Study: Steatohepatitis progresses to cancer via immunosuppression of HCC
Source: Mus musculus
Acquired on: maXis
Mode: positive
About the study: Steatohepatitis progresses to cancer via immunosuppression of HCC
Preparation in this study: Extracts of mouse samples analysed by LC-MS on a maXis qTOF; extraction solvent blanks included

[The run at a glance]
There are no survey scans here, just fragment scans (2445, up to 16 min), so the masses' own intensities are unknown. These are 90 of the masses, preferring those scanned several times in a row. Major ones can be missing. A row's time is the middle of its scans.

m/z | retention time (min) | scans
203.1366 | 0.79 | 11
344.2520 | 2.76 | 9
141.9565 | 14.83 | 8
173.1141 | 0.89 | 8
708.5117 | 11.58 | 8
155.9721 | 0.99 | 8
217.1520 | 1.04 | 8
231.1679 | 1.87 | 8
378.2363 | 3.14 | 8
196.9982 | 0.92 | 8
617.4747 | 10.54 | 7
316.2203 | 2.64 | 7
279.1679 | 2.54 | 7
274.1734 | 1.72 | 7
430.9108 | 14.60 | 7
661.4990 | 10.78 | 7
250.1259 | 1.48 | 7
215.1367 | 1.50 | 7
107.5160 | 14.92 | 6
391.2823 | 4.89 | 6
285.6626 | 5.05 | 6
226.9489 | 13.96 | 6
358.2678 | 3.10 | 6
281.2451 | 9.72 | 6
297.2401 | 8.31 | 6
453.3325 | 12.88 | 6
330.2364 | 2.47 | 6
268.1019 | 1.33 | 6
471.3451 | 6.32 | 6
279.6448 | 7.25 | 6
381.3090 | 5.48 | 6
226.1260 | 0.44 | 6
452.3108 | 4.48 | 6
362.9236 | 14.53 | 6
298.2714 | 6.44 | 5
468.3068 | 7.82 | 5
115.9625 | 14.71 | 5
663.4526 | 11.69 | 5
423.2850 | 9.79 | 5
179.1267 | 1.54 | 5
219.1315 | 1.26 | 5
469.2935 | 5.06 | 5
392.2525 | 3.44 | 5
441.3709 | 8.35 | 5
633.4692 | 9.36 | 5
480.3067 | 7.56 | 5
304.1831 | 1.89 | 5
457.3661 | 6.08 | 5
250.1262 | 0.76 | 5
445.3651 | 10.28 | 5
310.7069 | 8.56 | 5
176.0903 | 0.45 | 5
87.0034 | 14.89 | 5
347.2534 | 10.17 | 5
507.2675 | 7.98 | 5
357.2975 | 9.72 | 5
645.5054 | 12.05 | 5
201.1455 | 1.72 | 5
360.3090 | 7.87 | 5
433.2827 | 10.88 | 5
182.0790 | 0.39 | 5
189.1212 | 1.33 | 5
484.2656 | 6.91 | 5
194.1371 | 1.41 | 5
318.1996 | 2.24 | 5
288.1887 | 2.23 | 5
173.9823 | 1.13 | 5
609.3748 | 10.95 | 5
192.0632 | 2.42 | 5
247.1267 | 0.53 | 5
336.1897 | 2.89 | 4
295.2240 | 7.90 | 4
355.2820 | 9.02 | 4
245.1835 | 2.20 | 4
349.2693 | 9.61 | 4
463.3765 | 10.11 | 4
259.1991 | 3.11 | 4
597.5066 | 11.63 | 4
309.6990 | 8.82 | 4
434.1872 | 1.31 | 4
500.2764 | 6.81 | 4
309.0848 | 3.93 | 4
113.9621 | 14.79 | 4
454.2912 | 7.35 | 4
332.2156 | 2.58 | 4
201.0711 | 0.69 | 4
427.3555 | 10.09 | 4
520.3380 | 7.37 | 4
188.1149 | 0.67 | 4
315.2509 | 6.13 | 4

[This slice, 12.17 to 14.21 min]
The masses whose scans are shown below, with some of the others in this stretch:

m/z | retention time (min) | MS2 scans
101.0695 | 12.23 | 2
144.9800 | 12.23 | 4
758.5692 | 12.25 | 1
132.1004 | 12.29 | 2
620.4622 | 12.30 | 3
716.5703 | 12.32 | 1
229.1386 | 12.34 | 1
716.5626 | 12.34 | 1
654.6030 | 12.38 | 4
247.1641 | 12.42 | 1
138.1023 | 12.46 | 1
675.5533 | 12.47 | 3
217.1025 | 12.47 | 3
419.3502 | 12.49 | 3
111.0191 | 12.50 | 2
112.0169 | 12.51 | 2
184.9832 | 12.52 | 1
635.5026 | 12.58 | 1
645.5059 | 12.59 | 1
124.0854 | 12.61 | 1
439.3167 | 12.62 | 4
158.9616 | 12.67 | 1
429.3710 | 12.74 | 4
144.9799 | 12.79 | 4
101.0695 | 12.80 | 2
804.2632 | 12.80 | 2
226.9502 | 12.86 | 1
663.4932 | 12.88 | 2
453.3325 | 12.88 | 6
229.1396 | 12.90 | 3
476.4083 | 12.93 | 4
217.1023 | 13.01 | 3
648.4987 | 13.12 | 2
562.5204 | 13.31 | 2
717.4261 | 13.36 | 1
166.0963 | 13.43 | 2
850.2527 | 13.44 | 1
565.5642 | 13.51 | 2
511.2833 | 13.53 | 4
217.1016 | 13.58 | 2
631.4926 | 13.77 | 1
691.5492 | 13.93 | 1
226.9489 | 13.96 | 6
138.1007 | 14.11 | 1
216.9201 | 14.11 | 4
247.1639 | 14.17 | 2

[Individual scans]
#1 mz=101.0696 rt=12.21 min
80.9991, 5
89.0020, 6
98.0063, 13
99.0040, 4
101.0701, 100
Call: Ion formula C4H9N2O+; adduct and structure open. This scan alone may not settle the call.

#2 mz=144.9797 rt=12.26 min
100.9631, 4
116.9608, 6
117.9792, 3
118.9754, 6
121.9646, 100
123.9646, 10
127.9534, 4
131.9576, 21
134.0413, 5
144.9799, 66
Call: Reads as inorganic or metal-containing ion. Estimated probability 0.80.

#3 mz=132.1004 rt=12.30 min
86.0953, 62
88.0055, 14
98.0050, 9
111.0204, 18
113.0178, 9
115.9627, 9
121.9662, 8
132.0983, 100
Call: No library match. Candidate ion formulas, none certain: C6H14NO2+, score 0.13. Mass differences fit CH2O2 to 86.0953. Fragments with one fitting formula: 86.0953 C5H12N+. Often a marker: 86.0953 (leucine or isoleucine immonium); isomers are possible.

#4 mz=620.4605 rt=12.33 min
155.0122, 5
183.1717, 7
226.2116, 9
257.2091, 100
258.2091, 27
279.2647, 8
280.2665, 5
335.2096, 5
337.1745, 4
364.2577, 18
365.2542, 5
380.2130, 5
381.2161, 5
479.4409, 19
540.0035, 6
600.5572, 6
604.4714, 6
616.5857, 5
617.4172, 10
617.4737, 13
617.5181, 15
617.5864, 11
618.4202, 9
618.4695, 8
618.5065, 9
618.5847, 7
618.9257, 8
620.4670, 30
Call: Probably PE O-28:1, C33H66NO7P, as [M+H]+. Estimated probability 0.75.
Fragment ions: 183.1717 C12H23O+ | 257.2091 C15H29O3+ | 279.2647 C19H35O+ | 364.2577 C18H39NO4P+ | 380.2130 C17H35NO6P+ | 479.4409 C31H59O3+

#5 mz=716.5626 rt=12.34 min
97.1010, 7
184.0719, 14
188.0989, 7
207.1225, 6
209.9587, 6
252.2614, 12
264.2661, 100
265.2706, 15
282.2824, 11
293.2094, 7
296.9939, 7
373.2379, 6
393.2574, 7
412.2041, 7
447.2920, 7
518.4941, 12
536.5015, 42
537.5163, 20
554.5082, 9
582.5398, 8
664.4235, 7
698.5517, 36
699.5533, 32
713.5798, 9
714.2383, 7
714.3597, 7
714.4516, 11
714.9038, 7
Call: Probably HexCer 34:1;O3, C40H77NO9, as [M+H]+. Estimated probability 0.75.
Fragment ions: 97.1010 C7H13+ | 264.2661 C18H34N+ | 293.2094 C18H29O3+ | 393.2574 C23H37O5+ | 447.2920 C23H43O8+ | 536.5015 C34H66NO3+ | 537.5163 C35H69O3+ | 554.5082 C34H68NO4+ | 582.5398 C36H72NO4+ | 698.5517 C40H76NO8+ loss of H2O

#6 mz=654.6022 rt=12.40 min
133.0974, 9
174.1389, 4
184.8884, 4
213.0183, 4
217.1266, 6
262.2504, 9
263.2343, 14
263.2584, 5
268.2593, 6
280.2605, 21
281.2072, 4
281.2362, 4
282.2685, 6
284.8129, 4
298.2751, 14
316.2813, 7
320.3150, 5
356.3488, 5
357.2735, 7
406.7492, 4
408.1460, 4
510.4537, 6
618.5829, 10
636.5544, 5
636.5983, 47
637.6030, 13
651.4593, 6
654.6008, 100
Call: Tentative composition C40H80NO5+. This scan alone may not settle the call.

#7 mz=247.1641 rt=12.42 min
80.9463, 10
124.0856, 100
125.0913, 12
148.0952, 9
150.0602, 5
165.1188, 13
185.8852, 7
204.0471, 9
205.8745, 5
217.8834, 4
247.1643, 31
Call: Tentative composition C12H19N6+. This scan alone may not settle the call. Estimated probability 0.82.
Fragment ions: 124.0856 C6H10N3+ | 247.1643 precursor

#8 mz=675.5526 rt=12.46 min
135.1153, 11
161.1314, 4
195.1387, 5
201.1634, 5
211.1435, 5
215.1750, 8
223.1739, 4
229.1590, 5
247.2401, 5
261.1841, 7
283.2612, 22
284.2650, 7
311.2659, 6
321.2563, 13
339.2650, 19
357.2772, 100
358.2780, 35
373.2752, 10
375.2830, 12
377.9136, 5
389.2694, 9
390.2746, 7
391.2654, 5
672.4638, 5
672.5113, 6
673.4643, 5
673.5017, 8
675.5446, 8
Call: Ion C42H75O6+, likely [M+H]+ of C42H74O6; structure open. Estimated probability 0.84. Likely class: Steroids and steroid derivatives.
Chance of each structure for C42H74O6 [M+H]+: CCCCCCC(O)CCCCCCCCCCC(=O)OC1CCC2(C)C(CCC3C2CC(O)C2(C)C(C(C)CCC(=O)O)CCC32)C1 (in silico) 8% | CCCCCCC(O)CCCCCCCCCCC(=O)OC1CCC2(C)C(C1)CC(O)C1C2CCC2(C)C(C(C)CCC(=O)O)CCC12 (in silico) 6% | not listed 86%
Fragment ions: 135.1153 C10H15+ | 161.1314 C12H17+ | 201.1634 C15H21+ | 247.2401 C18H31+ | 261.1841 C17H25O2+ | 283.2612 C18H35O2+ | 321.2563 C24H33+ | 339.2650 C24H35O+ | 357.2772 C24H37O2+ | 375.2830 C24H39O3+ | 675.5446 precursor

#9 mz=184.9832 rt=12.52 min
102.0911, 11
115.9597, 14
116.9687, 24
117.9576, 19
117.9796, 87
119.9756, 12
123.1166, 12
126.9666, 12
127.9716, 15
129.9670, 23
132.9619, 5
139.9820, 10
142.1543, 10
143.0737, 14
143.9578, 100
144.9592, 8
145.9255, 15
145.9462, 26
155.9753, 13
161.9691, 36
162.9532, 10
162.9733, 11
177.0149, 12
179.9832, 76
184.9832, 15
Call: Reads as inorganic or metal-containing ion. Estimated probability 0.80.

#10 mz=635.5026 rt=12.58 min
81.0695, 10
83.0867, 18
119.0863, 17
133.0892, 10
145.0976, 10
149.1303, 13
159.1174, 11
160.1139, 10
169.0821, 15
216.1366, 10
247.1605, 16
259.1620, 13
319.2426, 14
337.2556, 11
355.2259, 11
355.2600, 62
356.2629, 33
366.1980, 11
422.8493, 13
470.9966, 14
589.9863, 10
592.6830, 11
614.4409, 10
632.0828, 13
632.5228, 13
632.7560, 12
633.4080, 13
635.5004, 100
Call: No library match. Formula: undetermined. Fragments with one fitting formula: 81.0695 C6H9+.

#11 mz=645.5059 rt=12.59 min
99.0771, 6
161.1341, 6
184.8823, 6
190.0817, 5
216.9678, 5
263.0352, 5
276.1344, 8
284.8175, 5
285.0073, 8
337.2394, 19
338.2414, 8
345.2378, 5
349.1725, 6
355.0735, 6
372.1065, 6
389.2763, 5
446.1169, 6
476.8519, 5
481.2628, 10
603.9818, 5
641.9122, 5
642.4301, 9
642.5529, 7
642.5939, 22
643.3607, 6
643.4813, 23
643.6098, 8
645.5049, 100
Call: Tentative composition C40H69O6+.

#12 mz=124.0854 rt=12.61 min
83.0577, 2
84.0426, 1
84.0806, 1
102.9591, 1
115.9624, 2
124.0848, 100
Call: Ion formula C6H10N3+; adduct and structure open. This scan alone may not settle the call.

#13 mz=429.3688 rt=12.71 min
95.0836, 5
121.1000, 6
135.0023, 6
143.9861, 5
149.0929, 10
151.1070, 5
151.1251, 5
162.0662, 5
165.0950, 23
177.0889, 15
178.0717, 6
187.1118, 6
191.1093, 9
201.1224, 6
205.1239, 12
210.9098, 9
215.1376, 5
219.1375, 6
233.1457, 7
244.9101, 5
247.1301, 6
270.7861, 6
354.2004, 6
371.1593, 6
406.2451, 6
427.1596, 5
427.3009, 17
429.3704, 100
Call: Tentative composition C29H49O2+.

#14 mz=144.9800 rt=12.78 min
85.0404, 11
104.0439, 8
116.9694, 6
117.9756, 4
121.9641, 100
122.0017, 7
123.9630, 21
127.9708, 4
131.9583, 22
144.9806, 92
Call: Reads as inorganic or metal-containing ion. Estimated probability 0.80.

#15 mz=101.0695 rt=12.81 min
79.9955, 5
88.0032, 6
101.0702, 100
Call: Tentative composition C4H9N2O+.

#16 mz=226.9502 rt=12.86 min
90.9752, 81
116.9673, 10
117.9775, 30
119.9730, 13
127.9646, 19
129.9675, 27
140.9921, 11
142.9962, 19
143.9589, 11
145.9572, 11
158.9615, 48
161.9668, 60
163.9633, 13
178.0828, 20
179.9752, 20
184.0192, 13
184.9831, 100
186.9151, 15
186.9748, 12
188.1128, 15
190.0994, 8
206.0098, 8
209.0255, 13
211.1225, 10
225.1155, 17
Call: Reads as salt cluster ion. Estimated probability 0.80.

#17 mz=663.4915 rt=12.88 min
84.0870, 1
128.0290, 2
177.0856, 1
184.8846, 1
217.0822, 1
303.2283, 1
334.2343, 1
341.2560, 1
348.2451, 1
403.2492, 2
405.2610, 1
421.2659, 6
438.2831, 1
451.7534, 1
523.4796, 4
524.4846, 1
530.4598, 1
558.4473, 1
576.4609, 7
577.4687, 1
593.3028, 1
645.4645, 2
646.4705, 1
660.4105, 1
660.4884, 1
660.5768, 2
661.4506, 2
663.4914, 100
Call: Tentative composition C36H72O8P+. This scan alone may not settle the call.

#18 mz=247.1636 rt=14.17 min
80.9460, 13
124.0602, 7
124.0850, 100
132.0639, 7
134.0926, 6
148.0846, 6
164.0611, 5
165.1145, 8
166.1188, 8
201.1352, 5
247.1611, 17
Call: Ion formula C12H19N6+; adduct and structure open. Estimated probability 0.92.
Fragment ions: 124.0850 C6H10N3+ | 148.0846 C8H10N3+ loss of C4H9N3

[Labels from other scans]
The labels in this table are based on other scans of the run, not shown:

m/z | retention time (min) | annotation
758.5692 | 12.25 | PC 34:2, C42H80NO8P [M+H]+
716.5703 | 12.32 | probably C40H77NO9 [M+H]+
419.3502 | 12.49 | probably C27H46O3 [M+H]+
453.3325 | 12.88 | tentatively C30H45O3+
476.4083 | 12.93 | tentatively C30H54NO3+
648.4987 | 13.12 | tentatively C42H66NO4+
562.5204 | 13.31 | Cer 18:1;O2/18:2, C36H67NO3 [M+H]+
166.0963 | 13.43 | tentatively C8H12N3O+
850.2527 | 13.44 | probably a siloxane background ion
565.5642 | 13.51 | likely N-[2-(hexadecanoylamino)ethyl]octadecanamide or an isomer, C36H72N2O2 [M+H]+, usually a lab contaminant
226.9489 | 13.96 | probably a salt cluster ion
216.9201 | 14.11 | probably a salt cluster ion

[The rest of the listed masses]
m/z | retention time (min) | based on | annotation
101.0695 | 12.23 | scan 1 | probably C4H9N2O+
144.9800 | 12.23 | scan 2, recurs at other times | probably an inorganic or metal-containing ion (perhaps background, or a peak's tail)
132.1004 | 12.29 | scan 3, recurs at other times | no label (perhaps background, or a peak's tail)
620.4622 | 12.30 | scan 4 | likely PE O-28:1, C33H66NO7P [M+H]+
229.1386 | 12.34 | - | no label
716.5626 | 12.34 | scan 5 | likely HexCer 34:1;O3, C40H77NO9 [M+H]+
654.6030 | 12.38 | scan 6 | tentatively C40H80NO5+
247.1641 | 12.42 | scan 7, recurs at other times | tentatively C12H19N6+ (perhaps background, or a peak's tail)
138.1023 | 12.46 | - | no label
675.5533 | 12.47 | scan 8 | probably C42H74O6 [M+H]+
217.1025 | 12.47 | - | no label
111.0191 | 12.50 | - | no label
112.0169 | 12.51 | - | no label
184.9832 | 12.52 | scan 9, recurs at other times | probably an inorganic or metal-containing ion (perhaps background, or a peak's tail)
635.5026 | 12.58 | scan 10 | no label
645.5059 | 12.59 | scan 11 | tentatively C40H69O6+
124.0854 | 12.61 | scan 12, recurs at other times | probably C6H10N3+ (perhaps background, or a peak's tail)
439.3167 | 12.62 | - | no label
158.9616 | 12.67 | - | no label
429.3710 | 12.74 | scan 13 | tentatively C29H49O2+
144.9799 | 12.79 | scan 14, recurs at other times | probably an inorganic or metal-containing ion (perhaps background, or a peak's tail)
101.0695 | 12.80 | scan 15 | tentatively C4H9N2O+
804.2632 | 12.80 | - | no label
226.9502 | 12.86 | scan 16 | probably a salt cluster ion
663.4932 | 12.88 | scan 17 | tentatively C36H72O8P+
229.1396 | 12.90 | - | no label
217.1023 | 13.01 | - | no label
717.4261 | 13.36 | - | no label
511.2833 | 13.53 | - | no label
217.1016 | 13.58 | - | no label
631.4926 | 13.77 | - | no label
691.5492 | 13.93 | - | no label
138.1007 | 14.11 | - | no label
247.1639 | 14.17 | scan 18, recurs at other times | C12H19N6+ (perhaps background, or a peak's tail)